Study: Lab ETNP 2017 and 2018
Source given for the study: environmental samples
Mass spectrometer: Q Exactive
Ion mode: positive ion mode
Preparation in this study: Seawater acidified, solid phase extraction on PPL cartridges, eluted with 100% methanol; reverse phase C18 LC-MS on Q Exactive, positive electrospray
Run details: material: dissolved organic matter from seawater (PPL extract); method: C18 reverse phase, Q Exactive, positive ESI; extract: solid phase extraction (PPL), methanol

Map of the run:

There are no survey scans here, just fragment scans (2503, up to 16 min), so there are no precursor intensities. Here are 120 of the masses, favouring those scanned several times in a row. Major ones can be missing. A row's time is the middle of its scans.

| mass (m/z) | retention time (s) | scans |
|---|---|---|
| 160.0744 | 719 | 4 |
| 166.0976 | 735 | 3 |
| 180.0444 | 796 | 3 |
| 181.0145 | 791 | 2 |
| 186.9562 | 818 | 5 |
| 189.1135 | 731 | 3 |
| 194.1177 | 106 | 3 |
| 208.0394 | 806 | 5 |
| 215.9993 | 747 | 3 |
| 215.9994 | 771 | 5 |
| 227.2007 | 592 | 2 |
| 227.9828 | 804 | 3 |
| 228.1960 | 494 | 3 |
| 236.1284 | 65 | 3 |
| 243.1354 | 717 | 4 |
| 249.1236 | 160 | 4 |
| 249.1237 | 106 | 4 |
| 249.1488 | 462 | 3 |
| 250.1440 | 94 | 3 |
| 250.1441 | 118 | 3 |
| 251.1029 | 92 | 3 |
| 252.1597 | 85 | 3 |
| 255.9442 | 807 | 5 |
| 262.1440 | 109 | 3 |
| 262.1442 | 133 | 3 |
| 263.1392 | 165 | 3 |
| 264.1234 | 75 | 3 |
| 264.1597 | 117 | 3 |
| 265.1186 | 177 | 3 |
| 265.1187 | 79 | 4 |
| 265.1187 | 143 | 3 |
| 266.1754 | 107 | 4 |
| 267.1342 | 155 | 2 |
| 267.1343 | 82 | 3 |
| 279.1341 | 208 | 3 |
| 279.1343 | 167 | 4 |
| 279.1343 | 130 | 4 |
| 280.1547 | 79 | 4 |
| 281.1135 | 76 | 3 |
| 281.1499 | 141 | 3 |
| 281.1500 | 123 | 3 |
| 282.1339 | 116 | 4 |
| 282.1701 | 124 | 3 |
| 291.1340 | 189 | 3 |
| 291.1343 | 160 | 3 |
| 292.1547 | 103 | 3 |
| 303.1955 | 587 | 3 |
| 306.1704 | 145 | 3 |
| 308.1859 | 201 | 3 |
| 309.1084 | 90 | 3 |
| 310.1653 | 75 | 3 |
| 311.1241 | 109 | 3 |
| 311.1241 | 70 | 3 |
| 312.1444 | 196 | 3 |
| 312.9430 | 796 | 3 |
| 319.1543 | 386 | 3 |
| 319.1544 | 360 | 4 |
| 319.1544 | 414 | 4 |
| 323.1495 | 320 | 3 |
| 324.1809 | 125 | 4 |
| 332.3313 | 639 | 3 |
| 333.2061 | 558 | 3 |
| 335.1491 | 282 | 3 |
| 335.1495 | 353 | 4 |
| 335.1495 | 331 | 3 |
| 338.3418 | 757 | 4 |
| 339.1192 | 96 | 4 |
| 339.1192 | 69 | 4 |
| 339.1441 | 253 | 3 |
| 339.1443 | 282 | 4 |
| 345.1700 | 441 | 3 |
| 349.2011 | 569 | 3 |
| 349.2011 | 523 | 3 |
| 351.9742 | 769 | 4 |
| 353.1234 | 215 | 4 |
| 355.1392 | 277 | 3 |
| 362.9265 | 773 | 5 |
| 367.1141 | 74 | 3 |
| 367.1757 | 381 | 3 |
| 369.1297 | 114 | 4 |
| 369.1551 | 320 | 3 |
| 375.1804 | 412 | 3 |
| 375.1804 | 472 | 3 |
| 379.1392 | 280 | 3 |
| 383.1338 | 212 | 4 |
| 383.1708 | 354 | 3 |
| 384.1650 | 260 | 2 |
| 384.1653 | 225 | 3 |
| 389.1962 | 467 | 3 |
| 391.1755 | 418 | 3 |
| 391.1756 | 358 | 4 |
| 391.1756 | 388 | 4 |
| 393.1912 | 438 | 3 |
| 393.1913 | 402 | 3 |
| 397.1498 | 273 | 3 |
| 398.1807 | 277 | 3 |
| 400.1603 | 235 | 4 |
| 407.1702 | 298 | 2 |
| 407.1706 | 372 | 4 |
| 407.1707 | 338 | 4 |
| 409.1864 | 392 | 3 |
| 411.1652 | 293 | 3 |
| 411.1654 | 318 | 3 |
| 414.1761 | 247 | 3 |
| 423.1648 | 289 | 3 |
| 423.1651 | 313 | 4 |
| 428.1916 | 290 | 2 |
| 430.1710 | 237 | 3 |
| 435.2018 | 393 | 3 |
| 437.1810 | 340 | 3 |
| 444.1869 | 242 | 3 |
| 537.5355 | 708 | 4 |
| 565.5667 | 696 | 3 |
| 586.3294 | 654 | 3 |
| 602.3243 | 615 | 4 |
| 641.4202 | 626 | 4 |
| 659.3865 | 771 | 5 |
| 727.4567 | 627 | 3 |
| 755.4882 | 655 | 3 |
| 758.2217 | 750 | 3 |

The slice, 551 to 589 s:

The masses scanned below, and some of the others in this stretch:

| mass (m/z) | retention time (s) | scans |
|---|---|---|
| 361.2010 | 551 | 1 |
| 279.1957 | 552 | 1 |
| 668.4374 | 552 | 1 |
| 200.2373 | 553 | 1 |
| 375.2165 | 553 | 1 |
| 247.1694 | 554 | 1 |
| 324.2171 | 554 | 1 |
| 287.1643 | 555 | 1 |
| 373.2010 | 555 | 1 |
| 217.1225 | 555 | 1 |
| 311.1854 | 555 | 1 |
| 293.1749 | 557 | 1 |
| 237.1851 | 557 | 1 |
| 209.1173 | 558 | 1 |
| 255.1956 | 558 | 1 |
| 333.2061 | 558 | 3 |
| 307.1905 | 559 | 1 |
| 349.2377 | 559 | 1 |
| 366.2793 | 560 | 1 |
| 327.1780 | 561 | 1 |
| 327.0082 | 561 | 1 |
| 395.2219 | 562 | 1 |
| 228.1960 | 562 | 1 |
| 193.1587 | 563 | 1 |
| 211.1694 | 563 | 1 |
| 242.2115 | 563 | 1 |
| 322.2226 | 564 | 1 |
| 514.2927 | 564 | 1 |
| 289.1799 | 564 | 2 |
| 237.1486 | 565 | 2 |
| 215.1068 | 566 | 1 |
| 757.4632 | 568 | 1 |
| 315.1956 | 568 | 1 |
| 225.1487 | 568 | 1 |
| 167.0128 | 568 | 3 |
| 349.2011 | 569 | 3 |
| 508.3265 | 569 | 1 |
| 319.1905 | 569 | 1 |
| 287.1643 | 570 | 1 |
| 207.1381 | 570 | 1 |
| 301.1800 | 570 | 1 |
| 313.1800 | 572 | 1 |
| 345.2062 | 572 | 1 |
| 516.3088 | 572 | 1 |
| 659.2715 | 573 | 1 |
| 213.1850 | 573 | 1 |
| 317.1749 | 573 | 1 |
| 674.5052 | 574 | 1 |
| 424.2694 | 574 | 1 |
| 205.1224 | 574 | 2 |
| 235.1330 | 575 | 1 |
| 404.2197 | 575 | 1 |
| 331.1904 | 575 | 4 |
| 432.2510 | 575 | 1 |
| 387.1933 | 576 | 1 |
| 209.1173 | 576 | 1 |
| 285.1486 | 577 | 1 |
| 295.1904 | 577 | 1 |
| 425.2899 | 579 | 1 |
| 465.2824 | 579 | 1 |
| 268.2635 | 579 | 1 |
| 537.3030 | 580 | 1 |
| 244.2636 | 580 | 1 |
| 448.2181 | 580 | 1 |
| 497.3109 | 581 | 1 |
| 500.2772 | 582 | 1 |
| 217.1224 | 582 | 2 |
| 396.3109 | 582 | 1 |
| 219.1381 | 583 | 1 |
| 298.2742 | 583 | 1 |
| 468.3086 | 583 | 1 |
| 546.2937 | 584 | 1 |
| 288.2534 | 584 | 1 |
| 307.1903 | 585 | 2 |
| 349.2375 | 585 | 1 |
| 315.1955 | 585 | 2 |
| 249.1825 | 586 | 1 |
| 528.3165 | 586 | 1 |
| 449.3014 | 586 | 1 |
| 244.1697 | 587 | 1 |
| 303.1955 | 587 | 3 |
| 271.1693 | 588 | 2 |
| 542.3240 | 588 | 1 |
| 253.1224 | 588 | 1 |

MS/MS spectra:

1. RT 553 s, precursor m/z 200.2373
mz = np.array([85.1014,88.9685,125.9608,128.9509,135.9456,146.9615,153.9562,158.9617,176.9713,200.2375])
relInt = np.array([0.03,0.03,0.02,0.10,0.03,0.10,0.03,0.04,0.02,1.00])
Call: Tentative composition C13H30N+. This spectrum alone may not be enough to confirm it.

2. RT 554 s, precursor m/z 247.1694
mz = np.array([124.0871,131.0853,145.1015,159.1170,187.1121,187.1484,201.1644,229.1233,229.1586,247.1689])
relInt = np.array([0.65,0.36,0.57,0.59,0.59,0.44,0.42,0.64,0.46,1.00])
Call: Ion formula C16H23O2+; adduct and structure open. (p = 1.00).
Fragment ions: 131.0853: C10H11+; 159.1170: C12H15+ (C4H8O2 lost); 187.1121: C13H15O+ (C3H8O lost); 187.1484: C14H19+ (C2H4O2 lost); 201.1644: C15H21+ (CH2O2 lost); 229.1586: C16H21O+ (H2O lost); 247.1689: precursor

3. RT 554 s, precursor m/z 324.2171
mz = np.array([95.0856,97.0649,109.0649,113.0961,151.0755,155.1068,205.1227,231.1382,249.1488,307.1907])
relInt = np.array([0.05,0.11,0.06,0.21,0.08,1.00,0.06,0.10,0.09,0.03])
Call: Ion formula C18H30NO4+; adduct and structure open. (p = 1.00).
Fragment ions: 95.0856: C7H11+; 97.0649: C6H9O+; 109.0649: C7H9O+; 113.0961: C7H13O+; 151.0755: C9H11O2+; 155.1068: C9H15O2+; 205.1227: C13H17O2+; 231.1382: C15H19O2+; 249.1488: C15H21O3+ (C3H9NO lost)

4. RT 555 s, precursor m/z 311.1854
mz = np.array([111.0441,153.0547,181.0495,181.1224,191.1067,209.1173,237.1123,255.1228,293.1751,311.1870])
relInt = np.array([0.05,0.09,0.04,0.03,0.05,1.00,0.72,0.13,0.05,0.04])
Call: Ion C17H27O5+, likely [M+H]+ of C17H26O5; structure open. (p = 0.83).
Fragment ions: 111.0441: C6H7O2+; 153.0547: C8H9O3+; 181.0495: C9H9O4+; 191.1067: C12H15O2+; 209.1173: C12H17O3+; 237.1123: C13H17O4+ (C4H10O lost); 255.1228: C13H19O5+ (C4H8 lost); 293.1751: C17H25O4+ (H2O lost); 311.1870: precursor

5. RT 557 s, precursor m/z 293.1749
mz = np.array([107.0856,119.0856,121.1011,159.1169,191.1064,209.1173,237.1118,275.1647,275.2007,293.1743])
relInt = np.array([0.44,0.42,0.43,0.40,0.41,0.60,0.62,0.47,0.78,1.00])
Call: Ion formula C17H25O4+; adduct and structure open. (p = 1.00).
Fragment ions: 107.0856: C8H11+; 119.0856: C9H11+; 121.1011: C9H13+; 159.1169: C12H15+; 191.1064: C12H15O2+; 209.1173: C12H17O3+ (C5H8O lost); 237.1118: C13H17O4+ (C4H8 lost); 275.1647: C17H23O3+ (H2O lost); 293.1743: precursor

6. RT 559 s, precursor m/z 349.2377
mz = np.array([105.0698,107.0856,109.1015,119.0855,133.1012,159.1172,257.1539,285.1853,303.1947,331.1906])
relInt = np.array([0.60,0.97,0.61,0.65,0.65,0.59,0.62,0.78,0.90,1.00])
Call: Ion formula C21H33O4+; adduct and structure open. (p = 1.00).
Candidates for C21H32O4 [M+H]+, with the chance of each: Alfadolone, CC12CC(=O)C3C(CCC4CC(O)CCC43C)C1CCC2C(=O)CO: 14%; something else: 86%
Fragment ions: 105.0698: C8H9+; 107.0856: C8H11+; 109.1015: C8H13+; 119.0855: C9H11+; 159.1172: C12H15+; 285.1853: C19H25O2+

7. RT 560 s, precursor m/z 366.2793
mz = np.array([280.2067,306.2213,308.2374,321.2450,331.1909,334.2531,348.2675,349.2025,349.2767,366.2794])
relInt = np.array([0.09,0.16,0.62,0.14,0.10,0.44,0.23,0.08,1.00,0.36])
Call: Ion C25H36NO+, likely [M+H]+ of C25H35NO; structure open. (p = 0.89).
Candidates for C25H35NO [M+H]+, with the chance of each: CC1=C2CC34CCC(C)C2(CC1)C3(C)CC#CCC1CCCC12C[N+]2([O-])C4 (in silico): 13%; something else: 87%
Fragment ions: 280.2067: C20H26N+ (C5H10O lost); 306.2213: C22H28N+ (C3H8O lost); 308.2374: C22H30N+ (C3H6O lost); 321.2450: C23H31N+•; 334.2531: C24H32N+ (CH4O lost); 349.2767: C25H35N+•; 366.2794: precursor

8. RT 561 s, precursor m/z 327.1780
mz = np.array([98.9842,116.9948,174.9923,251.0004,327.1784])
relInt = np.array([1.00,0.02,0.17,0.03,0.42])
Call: Ion C15H28NaO6+, likely [M+Na]+ of C15H28O6; structure open. This ion alone may not settle the call. (p = 0.92)

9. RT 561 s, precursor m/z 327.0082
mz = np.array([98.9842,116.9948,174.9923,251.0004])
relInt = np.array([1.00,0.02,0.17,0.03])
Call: Tentative composition C9H19Cl3O4P+. (p = 0.80).
Candidates for C9H18Cl3O4P [M+H]+, with the chance of each: Tris(2-chloropropyl) phosphate, CC(Cl)COP(=O)(OCC(C)Cl)OCC(C)Cl: 39%; Tris(1-chloro-2-propyl)phosphate, CC(CCl)OP(=O)(OC(C)CCl)OC(C)CCl: 17%; bis(1-chloropropan-2-yl) 2-chloropropyl phosphate, CC(Cl)COP(=O)(OC(C)CCl)OC(C)CCl: 6%; 1-chloropropan-2-yl bis(2-chloropropyl) phosphate, CC(Cl)COP(=O)(OCC(C)Cl)OC(C)CCl: 4%; Tris(3-chloropropyl) phosphate, O=P(OCCCCl)(OCCCCl)OCCCCl: 4%; something else: 30%

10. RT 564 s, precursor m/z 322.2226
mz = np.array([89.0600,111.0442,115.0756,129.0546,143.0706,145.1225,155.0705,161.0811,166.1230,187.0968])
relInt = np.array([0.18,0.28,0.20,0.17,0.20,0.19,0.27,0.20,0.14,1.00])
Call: Appears at about the same time as scan 8, and the two masses fit one molecule, C15H28O6, as [M+Na]+ there and [M+NH4]+ here. So this ion is probably C15H32NO6+.
Fragment ions: 89.0600: C4H9O2+; 111.0442: C6H7O2+; 115.0756: C6H11O2+; 129.0546: C6H9O3+; 143.0706: C7H11O3+; 145.1225: C8H17O2+; 155.0705: C8H11O3+; 161.0811: C7H13O4+; 166.1230: C10H16NO+

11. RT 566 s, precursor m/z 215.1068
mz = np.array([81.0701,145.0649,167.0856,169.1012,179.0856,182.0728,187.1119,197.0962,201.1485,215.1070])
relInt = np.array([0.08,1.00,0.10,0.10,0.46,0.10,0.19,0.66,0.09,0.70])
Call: Ion formula C14H15O2+; adduct and structure open. (p = 1.00).
Fragment ions: 81.0701: C6H9+; 145.0649: C10H9O+ (C4H6O lost); 167.0856: C13H11+ (CH4O2 lost); 169.1012: C13H13+ (CH2O2 lost); 179.0856: C14H11+ (2 H2O lost); 187.1119: C13H15O+ (CO lost); 197.0962: C14H13O+ (H2O lost); 215.1070: precursor

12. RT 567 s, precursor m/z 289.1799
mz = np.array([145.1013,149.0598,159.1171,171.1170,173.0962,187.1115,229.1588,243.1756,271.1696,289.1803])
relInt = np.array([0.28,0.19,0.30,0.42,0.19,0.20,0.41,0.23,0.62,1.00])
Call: Ion formula C18H25O3+; adduct and structure open. (p = 1.00).
Fragment ions: 149.0598: C9H9O2+; 159.1171: C12H15+; 171.1170: C13H15+; 173.0962: C12H13O+; 187.1115: C13H15O+; 229.1588: C16H21O+ (C2H4O2 lost); 243.1756: C17H23O+ (CH2O2 lost); 271.1696: C18H23O2+ (H2O lost); 289.1803: precursor

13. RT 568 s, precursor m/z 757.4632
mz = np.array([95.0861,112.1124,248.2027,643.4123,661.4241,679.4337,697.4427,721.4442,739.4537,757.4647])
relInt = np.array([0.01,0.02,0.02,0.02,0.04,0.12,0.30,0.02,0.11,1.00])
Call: Ion C42H65N2O10+, likely [M+H]+ of C42H64N2O10; structure open. (p = 0.73).
Candidates for C42H64N2O10 [M+H]+, with the chance of each: CNCCNCC1(O)C2OC(=O)C=C2C2C(CC3(O)C2(C)CCC2C3(O)CC3CC(C(C)C4CCCC4)CCC4C(O)CCC2(C=O)C34OC(C)=O)C1O (in silico): 5%; CNCCNCC1(O)C2OC(=O)C=C2C2C(CC3(OC(C)=O)C2(C)CCC2C3(O)CC3CC(C(C)C4CCCC4)CCC4C(O)CCC2(C=O)C34O)C1O (in silico): 3%; CNCCNCC1(O)C2OC(=O)C=C2C2C(CC3(O)C2(C)CCC2C3(O)CC3CC(C(C)C4CCCC4)CCC4C(OC(C)=O)CCC2(C=O)C34O)C1O (in silico): 3%; something else: 89%
Fragment ions: 95.0861: C7H11+; 112.1124: C7H14N+; 643.4123: C40H55N2O5+; 679.4337: C40H59N2O7+ (C2H6O3 lost); 697.4427: C40H61N2O8+ (C2H4O2 lost); 721.4442: C42H61N2O8+ (2 H2O lost); 739.4537: C42H63N2O9+ (H2O lost); 757.4647: precursor

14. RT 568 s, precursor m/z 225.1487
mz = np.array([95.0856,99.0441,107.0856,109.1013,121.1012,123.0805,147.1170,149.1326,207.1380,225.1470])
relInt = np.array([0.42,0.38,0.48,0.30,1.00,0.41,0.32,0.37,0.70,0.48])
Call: Ion C13H21O3+, likely [M+H]+ of C13H20O3; structure open. (p = 0.92).
Fragment ions: 95.0856: C7H11+; 99.0441: C5H7O2+; 107.0856: C8H11+; 109.1013: C8H13+; 121.1012: C9H13+; 123.0805: C8H11O+; 147.1170: C11H15+ (C2H6O3 lost); 149.1326: C11H17+ (C2H4O3 lost); 207.1380: C13H19O2+ (H2O lost); 225.1470: precursor

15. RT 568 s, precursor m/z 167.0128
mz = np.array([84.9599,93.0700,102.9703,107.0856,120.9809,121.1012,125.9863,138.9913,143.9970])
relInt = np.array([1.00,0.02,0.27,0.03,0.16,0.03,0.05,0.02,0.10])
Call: Reads as inorganic or metal-containing ion. (p = 0.80)

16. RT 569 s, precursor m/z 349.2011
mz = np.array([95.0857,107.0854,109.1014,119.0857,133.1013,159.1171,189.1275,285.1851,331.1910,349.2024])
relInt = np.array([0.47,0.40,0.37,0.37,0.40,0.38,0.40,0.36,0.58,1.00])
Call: Ion C20H29O5+, likely [M+H]+ of C20H28O5; structure open. (p = 0.93).
Fragment ions: 95.0857: C7H11+; 107.0854: C8H11+; 109.1014: C8H13+; 119.0857: C9H11+; 159.1171: C12H15+; 189.1275: C13H17O+; 285.1851: C19H25O2+ (CH2O2 + H2O lost); 331.1910: C20H27O4+ (H2O lost); 349.2024: precursor

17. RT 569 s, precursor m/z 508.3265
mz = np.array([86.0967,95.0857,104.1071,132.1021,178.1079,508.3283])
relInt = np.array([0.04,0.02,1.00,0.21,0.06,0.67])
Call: Likely CCC=CCC=CCC=CCC=CCC=CCC(=O)OCC(O)COC(OCC[N+](C)(C)C)C(=O)[O-] or a close isomer (C28H45NO7, [M+H]+). (p = 0.70).
Fragment ions: 86.0967: C5H12N+; 104.1071: C5H14NO+; 132.1021: C6H14NO2+; 178.1079: C7H16NO4+; 508.3283: precursor

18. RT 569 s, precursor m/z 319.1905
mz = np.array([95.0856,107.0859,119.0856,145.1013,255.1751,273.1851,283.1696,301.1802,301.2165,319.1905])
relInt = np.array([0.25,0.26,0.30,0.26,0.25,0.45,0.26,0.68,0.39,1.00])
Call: Ion formula C19H27O4+; adduct and structure open. (p = 1.00).
Fragment ions: 95.0856: C7H11+; 107.0859: C8H11+; 119.0856: C9H11+; 255.1751: C18H23O+ (CH2O2 + H2O lost); 273.1851: C18H25O2+ (CH2O2 lost); 283.1696: C19H23O2+ (2 H2O lost); 301.1802: C19H25O3+ (H2O lost); 319.1905: precursor

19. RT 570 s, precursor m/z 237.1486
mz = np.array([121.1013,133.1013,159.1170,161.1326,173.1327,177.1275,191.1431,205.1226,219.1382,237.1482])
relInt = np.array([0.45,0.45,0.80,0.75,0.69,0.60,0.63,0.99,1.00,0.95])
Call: Ion C14H21O3+, likely [M+H]+ of C14H20O3; structure open. (p = 0.87).
Fragment ions: 121.1013: C9H13+; 159.1170: C12H15+ (C2H6O3 lost); 161.1326: C12H17+ (C2H4O3 lost); 173.1327: C13H17+ (CH2O2 + H2O lost); 177.1275: C12H17O+ (C2H4O2 lost); 191.1431: C13H19O+ (CH2O2 lost); 205.1226: C13H17O2+ (CH4O lost); 219.1382: C14H19O2+ (H2O lost); 237.1482: precursor

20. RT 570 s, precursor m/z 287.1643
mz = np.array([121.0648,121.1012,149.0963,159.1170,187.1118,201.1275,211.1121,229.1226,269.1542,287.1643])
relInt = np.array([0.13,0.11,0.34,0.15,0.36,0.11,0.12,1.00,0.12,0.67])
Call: Ion formula C18H23O3+; adduct and structure open. (p = 1.00).
Fragment ions: 121.0648: C8H9O+; 121.1012: C9H13+; 149.0963: C10H13O+; 159.1170: C12H15+; 187.1118: C13H15O+; 201.1275: C14H17O+ (C4H6O2 lost); 211.1121: C15H15O+ (C3H8O2 lost); 229.1226: C15H17O2+ (C3H6O lost); 269.1542: C18H21O2+ (H2O lost); 287.1643: precursor

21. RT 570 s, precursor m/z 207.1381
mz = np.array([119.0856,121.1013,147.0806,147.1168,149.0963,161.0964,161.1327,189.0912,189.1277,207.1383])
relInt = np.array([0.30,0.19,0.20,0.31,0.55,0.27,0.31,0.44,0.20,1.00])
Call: Ion formula C13H19O2+; adduct and structure open. (p = 0.99).
Fragment ions: 119.0856: C9H11+ (C4H8O2 lost); 121.1013: C9H13+ (C4H6O2 lost); 147.0806: C10H11O+ (C3H8O lost); 147.1168: C11H15+ (C2H4O2 lost); 149.0963: C10H13O+ (C3H6O lost); 161.0964: C11H13O+ (C2H6O lost); 161.1327: C12H17+ (CH2O2 lost); 189.1277: C13H17O+ (H2O lost); 207.1383: precursor

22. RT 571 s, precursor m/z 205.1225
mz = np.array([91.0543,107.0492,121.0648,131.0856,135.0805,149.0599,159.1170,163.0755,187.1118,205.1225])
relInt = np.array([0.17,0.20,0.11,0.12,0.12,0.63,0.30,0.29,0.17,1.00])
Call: Ion formula C13H17O2+; adduct and structure open. (p = 1.00).
Fragment ions: 91.0543: C7H7+; 107.0492: C7H7O+ (C6H10O lost); 121.0648: C8H9O+ (C5H8O lost); 131.0856: C10H11+ (C3H6O2 lost); 135.0805: C9H11O+ (C4H6O lost); 149.0599: C9H9O2+ (C4H8 lost); 159.1170: C12H15+ (CH2O2 lost); 163.0755: C10H11O2+ (C3H6 lost); 187.1118: C13H15O+ (H2O lost); 205.1225: precursor

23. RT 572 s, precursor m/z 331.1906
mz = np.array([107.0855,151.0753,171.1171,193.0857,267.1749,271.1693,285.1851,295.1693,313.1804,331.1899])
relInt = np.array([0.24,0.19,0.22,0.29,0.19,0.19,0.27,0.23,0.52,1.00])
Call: Ion formula C20H27O4+; adduct and structure open. (p = 0.99).
Fragment ions: 107.0855: C8H11+; 151.0753: C9H11O2+; 171.1171: C13H15+; 193.0857: C11H13O3+; 267.1749: C19H23O+ (CH2O2 + H2O lost); 271.1693: C18H23O2+ (C2H4O2 lost); 285.1851: C19H25O2+ (CH2O2 lost); 295.1693: C20H23O2+ (2 H2O lost); 313.1804: C20H25O3+ (H2O lost); 331.1899: precursor

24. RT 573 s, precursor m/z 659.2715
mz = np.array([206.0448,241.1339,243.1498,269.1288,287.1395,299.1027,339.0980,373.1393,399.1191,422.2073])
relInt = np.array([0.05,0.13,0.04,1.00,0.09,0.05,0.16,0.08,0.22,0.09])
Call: Ion C35H39N4O9+, likely [M+H]+ of C35H38N4O9; structure open. (p = 0.87).
Fragment ions: 206.0448: C10H8NO4+; 241.1339: C15H17N2O+; 243.1498: C15H19N2O+; 269.1288: C16H17N2O2+; 287.1395: C16H19N2O3+; 299.1027: C16H15N2O4+; 339.0980: C18H15N2O5+; 373.1393: C19H21N2O6+; 399.1191: C20H19N2O7+; 422.2073: C24H28N3O4+

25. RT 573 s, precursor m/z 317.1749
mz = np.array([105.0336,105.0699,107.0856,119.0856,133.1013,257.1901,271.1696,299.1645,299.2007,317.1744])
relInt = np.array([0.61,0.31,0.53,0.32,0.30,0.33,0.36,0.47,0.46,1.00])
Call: Ion formula C19H25O4+; adduct and structure open. (p = 1.00).
Fragment ions: 105.0336: C7H5O+; 105.0699: C8H9+; 107.0856: C8H11+; 119.0856: C9H11+; 271.1696: C18H23O2+ (CH2O2 lost); 299.1645: C19H23O3+ (H2O lost); 317.1744: precursor

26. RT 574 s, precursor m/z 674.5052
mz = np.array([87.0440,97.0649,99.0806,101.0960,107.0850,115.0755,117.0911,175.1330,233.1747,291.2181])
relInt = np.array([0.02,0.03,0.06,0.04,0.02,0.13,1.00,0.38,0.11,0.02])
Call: Likely PPG (11), CC(O)COC(C)COC(C)COC(C)COC(C)COC(C)COC(C)COC(C)COC(C)COC(C)COC(C)CO (C33H68O12, [M+NH4]+). (p = 0.71). Likely class: Organooxygen compounds.
Candidates for C33H68O12 [M+NH4]+, with the chance of each: PPG (11), CC(O)COC(C)COC(C)COC(C)COC(C)COC(C)COC(C)COC(C)COC(C)COC(C)COC(C)CO: 71%; something else: 29%
Fragment ions: 99.0806: C6H11O+; 115.0755: C6H11O2+; 117.0911: C6H13O2+; 175.1330: C9H19O3+; 233.1747: C12H25O4+

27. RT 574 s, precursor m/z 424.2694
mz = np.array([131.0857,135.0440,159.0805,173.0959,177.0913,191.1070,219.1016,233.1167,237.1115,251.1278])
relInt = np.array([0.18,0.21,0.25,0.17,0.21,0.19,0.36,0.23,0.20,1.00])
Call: Ion C23H38NO6+, likely [M+NH4]+ of C23H34O6; structure open. (p = 0.99).
Fragment ions: 131.0857: C10H11+; 135.0440: C8H7O2+; 159.0805: C11H11O+; 173.0959: C12H13O+; 177.0913: C11H13O2+; 191.1070: C12H15O2+; 219.1016: C13H15O3+; 233.1167: C14H17O3+; 237.1115: C13H17O4+; 251.1278: C14H19O4+

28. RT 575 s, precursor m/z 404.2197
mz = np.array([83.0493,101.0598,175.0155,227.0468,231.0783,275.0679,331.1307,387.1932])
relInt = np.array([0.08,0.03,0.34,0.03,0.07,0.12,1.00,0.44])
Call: Reads as metal adduct ion. (p = 0.57)

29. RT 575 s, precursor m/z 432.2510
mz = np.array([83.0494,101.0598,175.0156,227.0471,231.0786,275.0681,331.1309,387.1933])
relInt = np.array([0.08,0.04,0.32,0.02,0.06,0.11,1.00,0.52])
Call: Tentative composition C21H39NO6P+. This ion alone may not settle the call. (p = 0.71).
Fragment ions: 83.0494: C5H7O+; 175.0156: C6H8O4P+; 231.0786: C10H16O4P+; 275.0681: C11H16O6P+; 331.1309: C15H24O6P+; 387.1933: C19H32O6P+ (C2H7N lost)

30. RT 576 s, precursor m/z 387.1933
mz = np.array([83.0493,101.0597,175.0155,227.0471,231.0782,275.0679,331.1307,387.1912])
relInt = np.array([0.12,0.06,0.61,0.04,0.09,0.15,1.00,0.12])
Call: Neutral losses: C4H8 to 331.1307. Tentative formulas, best first: C19H32O6P+ 0.61; C24H28NaO3+ 0.11. Under C19H32O6P+: fragment formulas: 331.1307 C15H24O6P+, 275.0679 C11H16O6P+, 231.0782 C10H16O4P+, 175.0155 C6H8O4P+, 101.0597 C5H9O2+, 83.0493 C5H7O+. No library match.

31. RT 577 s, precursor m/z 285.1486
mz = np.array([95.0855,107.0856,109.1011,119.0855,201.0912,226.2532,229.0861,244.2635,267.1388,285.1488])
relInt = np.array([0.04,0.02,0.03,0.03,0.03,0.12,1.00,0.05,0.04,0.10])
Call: Ion formula C18H21O3+; adduct and structure open. (p = 1.00).
Fragment ions: 229.0861: C14H13O3+ (C4H8 lost); 285.1488: precursor

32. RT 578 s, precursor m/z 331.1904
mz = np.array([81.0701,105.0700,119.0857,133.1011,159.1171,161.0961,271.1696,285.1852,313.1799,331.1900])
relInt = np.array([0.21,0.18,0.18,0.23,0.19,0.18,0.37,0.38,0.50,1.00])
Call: Ion formula C20H27O4+; adduct and structure open. (p = 1.00).
Fragment ions: 81.0701: C6H9+; 105.0700: C8H9+; 119.0857: C9H11+; 159.1171: C12H15+; 161.0961: C11H13O+; 271.1696: C18H23O2+ (C2H4O2 lost); 285.1852: C19H25O2+ (CH2O2 lost); 313.1799: C20H25O3+ (H2O lost); 331.1900: precursor

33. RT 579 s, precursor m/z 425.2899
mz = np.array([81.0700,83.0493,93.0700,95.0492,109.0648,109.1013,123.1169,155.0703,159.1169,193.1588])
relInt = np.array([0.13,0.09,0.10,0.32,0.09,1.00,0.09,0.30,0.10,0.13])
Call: Ion formula C24H41O6+; adduct and structure open. (p = 1.00).
Fragment ions: 81.0700: C6H9+; 83.0493: C5H7O+; 93.0700: C7H9+; 95.0492: C6H7O+; 109.0648: C7H9O+; 109.1013: C8H13+; 123.1169: C9H15+; 155.0703: C8H11O3+; 159.1169: C12H15+; 193.1588: C13H21O+

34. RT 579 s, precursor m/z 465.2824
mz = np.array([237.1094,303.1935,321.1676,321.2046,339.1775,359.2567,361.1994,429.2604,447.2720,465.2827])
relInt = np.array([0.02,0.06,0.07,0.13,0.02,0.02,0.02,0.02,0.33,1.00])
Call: Ion C24H42NaO7+, likely [M+Na]+ of C24H42O7; structure open. (p = 0.97).
Fragment ions: 237.1094: C11H18NaO4+; 303.1935: C17H28NaO3+; 321.1676: C16H26NaO5+; 321.2046: C17H30NaO4+; 339.1775: C16H28NaO6+; 359.2567: C21H36NaO3+; 361.1994: C19H30NaO5+; 447.2720: C24H40NaO6+ (H2O lost); 465.2827: precursor

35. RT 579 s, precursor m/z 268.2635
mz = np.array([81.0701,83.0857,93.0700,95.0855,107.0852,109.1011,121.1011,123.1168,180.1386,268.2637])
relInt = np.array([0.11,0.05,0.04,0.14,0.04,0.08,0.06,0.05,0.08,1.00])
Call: Ion formula C17H34NO+; adduct and structure open. (p = 0.99).
Fragment ions: 81.0701: C6H9+; 83.0857: C6H11+; 93.0700: C7H9+; 95.0855: C7H11+; 107.0852: C8H11+; 109.1011: C8H13+; 121.1011: C9H13+; 123.1168: C9H15+; 268.2637: precursor

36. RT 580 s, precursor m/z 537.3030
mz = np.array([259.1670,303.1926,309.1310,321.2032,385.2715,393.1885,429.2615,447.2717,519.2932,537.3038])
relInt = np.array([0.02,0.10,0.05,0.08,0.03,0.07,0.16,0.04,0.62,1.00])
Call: Ion C27H46NaO9+, likely [M+Na]+ of C27H46O9; structure open. (p = 0.99).
Fragment ions: 303.1926: C17H28NaO3+; 309.1310: C14H22NaO6+; 321.2032: C17H30NaO4+; 385.2715: C23H38NaO3+; 393.1885: C19H30NaO7+; 429.2615: C24H38NaO5+; 447.2717: C24H40NaO6+ (C3H6O3 lost); 519.2932: C27H44NaO8+ (H2O lost); 537.3038: precursor

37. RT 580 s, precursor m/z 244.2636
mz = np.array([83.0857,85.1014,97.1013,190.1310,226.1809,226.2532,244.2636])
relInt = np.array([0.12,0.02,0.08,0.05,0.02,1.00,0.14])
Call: A weak lead: SPB 15:0;O, C15H33NO, [M+H]+. (p = 0.59).
Fragment ions: 83.0857: C6H11+; 97.1013: C7H13+; 226.2532: C15H32N+ (H2O lost); 244.2636: precursor

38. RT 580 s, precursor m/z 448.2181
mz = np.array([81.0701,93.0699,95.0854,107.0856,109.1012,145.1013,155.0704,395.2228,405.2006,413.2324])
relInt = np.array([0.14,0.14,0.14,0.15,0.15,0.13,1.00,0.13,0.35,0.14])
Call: Ion formula C20H34NO10+; adduct and structure open. This scan alone may not settle the call. (p = 0.95).
Fragment ions: 81.0701: C6H9+; 93.0699: C7H9+; 95.0854: C7H11+; 107.0856: C8H11+; 109.1012: C8H13+; 155.0704: C8H11O3+; 405.2006: C18H31NO9+•

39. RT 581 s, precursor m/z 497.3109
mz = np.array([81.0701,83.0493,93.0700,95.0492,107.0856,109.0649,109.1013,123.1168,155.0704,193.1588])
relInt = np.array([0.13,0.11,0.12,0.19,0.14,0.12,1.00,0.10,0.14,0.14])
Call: Ion C27H45O8+, likely [M+H]+ of C27H44O8; structure open. (p = 0.85).
Fragment ions: 81.0701: C6H9+; 83.0493: C5H7O+; 93.0700: C7H9+; 95.0492: C6H7O+; 107.0856: C8H11+; 109.0649: C7H9O+; 109.1013: C8H13+; 123.1168: C9H15+; 155.0704: C8H11O3+; 193.1588: C13H21O+

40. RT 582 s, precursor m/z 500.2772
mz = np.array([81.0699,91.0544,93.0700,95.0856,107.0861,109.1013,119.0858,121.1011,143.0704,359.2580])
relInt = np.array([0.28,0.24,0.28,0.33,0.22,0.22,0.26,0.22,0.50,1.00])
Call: LPE 20:5, C25H42NO7P, [M+H]+; lysophosphatidylethanolamine by its class-specific fragments. Double-bond position and branching are not determined.
Fragment ions: 81.0699: C6H9+; 91.0544: C7H7+; 93.0700: C7H9+; 95.0856: C7H11+; 107.0861: C8H11+; 109.1013: C8H13+; 119.0858: C9H11+; 121.1011: C9H13+; 143.0704: C7H11O3+; 359.2580: C23H35O3+

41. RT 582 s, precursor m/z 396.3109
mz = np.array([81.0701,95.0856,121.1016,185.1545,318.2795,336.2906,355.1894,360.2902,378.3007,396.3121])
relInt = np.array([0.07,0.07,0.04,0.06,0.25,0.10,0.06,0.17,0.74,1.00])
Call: Ion formula C23H42NO4+; adduct and structure open. (p = 1.00).
Fragment ions: 81.0701: C6H9+; 95.0856: C7H11+; 121.1016: C9H13+; 185.1545: C11H21O2+; 318.2795: C21H36NO+ (C2H6O3 lost); 336.2906: C21H38NO2+ (C2H4O2 lost); 360.2902: C23H38NO2+ (2 H2O lost); 378.3007: C23H40NO3+ (H2O lost); 396.3121: precursor

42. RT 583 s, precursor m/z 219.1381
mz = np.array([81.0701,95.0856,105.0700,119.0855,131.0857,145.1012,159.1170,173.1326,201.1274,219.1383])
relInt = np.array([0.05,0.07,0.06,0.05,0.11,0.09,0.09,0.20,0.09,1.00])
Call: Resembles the [M+H-H2O]+ spectrum of parthenolide (C=C1C(=O)OC2C1CCC(C)=CCCC1(C)OC21, m/z 231.1380); the precursor differs by -C. That gives C14H19O2+. Treat the relationship as a lead only.
Fragment ions: 81.0701: C6H9+; 95.0856: C7H11+; 105.0700: C8H9+; 119.0855: C9H11+; 131.0857: C10H11+ (C4H8O2 lost); 159.1170: C12H15+ (C2H4O2 lost); 173.1326: C13H17+ (CH2O2 lost); 201.1274: C14H17O+ (H2O lost); 219.1383: precursor

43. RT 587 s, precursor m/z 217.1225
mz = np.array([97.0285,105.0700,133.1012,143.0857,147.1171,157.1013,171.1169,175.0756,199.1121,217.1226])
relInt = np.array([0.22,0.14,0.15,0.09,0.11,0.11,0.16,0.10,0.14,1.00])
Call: Ion formula C14H17O2+; adduct and structure open. (p = 1.00).
Fragment ions: 97.0285: C5H5O2+; 105.0700: C8H9+; 143.0857: C11H11+ (C3H6O2 lost); 147.1171: C11H15+ (C3H2O2 lost); 157.1013: C12H13+ (C2H4O2 lost); 171.1169: C13H15+ (CH2O2 lost); 175.0756: C11H11O2+ (C3H6 lost); 199.1121: C14H15O+ (H2O lost); 217.1226: precursor

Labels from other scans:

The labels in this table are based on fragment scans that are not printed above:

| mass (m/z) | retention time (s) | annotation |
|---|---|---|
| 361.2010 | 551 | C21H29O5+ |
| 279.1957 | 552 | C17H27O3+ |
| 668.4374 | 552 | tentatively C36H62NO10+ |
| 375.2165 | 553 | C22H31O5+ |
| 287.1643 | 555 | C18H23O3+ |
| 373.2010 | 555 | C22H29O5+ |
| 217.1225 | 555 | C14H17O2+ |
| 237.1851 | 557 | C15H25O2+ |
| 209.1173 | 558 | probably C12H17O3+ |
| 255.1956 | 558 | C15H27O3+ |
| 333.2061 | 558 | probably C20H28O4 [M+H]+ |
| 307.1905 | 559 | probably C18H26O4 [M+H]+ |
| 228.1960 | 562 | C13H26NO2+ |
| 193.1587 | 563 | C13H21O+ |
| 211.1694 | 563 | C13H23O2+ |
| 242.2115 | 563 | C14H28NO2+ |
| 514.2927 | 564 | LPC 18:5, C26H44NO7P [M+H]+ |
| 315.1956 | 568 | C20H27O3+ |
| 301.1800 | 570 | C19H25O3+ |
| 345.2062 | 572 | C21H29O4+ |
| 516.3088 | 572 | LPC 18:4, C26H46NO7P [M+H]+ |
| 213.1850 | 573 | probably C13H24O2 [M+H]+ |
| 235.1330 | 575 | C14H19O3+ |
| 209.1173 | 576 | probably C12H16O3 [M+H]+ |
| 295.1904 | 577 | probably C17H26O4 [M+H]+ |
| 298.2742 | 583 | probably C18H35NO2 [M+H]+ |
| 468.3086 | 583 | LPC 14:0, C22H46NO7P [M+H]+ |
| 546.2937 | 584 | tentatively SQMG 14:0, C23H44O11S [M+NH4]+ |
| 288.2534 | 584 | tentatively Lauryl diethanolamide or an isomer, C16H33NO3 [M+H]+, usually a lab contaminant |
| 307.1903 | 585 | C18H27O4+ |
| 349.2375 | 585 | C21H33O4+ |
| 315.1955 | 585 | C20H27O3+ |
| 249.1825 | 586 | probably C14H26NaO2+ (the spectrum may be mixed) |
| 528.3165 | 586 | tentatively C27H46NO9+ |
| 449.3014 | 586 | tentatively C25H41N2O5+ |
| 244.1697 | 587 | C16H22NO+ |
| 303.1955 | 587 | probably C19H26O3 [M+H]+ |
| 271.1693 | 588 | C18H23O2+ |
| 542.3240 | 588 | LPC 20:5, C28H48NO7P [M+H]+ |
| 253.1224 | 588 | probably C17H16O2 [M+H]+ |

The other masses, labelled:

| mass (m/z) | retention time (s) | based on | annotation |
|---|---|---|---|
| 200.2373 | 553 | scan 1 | tentatively C13H30N+ |
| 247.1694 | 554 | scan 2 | C16H23O2+ |
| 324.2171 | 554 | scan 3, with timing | probably [M+NH4]+ of the molecule that gives 307.1905 (C18H26O4) |
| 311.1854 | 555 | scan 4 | probably C17H26O5 [M+H]+ |
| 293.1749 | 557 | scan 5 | C17H25O4+ |
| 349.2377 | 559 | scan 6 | C21H33O4+ |
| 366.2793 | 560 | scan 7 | probably C25H35NO [M+H]+ |
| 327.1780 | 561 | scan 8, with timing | probably [M+Na]+ of the molecule that gives 322.2226 (C15H28O6) |
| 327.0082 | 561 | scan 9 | tentatively C9H19Cl3O4P+ |
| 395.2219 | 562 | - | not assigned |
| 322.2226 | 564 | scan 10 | probably C15H28O6 [M+NH4]+ |
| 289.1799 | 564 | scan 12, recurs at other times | C18H25O3+ (perhaps background, or a peak's tail) |
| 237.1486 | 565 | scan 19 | probably C14H20O3 [M+H]+ |
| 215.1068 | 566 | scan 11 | C14H15O2+ |
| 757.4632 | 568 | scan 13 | probably C42H64N2O10 [M+H]+ |
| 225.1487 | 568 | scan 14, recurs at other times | probably C13H20O3 [M+H]+ (perhaps background, or a peak's tail) |
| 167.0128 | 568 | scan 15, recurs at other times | probably an inorganic or metal-containing ion (perhaps background, or a peak's tail) |
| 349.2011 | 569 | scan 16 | probably C20H28O5 [M+H]+ |
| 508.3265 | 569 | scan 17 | likely CCC=CCC=CCC=CCC=CCC=CCC(=O)OCC(O)COC(OCC[N+](C)(C)C)C(=O)[O-] or an isomer, C28H45NO7 [M+H]+ |
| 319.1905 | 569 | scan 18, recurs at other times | C19H27O4+ (perhaps background, or a peak's tail) |
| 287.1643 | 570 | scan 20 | C18H23O3+ |
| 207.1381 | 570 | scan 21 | C13H19O2+ |
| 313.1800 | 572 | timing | probably [M+H-2H2O]+ of the molecule that gives 349.2011 (C20H28O5) |
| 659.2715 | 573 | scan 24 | probably C35H38N4O9 [M+H]+ |
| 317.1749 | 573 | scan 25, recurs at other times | C19H25O4+ (perhaps background, or a peak's tail) |
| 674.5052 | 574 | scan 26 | likely PPG (11), C33H68O12 [M+NH4]+, usually a lab contaminant |
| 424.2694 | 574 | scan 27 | probably C23H34O6 [M+NH4]+ |
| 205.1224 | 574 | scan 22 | C13H17O2+ |
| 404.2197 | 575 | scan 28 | probably a metal adduct ion |
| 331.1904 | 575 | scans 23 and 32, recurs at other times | C20H27O4+ (perhaps background, or a peak's tail) |
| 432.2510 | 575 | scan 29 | tentatively C21H39NO6P+ |
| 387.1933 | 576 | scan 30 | not assigned |
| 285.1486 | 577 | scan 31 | C18H21O3+ |
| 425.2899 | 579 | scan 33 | C24H41O6+ |
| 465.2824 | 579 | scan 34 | probably C24H42O7 [M+Na]+ |
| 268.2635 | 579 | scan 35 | C17H34NO+ |
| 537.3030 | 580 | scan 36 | probably C27H46O9 [M+Na]+ |
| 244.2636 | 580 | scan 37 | tentatively SPB 15:0;O, C15H33NO [M+H]+ |
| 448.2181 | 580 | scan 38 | probably C20H34NO10+ |
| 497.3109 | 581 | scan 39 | probably C27H44O8 [M+H]+ |
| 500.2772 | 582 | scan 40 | LPE 20:5, C25H42NO7P [M+H]+ |
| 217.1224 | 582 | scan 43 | C14H17O2+ |
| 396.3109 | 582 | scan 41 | C23H42NO4+ |
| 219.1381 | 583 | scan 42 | C14H19O2+ |

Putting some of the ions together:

- At 559 s, 2 masses probably come from one molecule, C18H26O4: 307.1905 [M+H]+ and 324.2171 [M+NH4]+.
- At 564 s, 2 masses probably come from one molecule, C15H28O6: 322.2226 [M+NH4]+ and 327.1780 [M+Na]+.
- At 569 s, 2 masses probably come from one molecule, C20H28O5: 349.2011 [M+H]+ and 313.1800 [M+H-2H2O]+.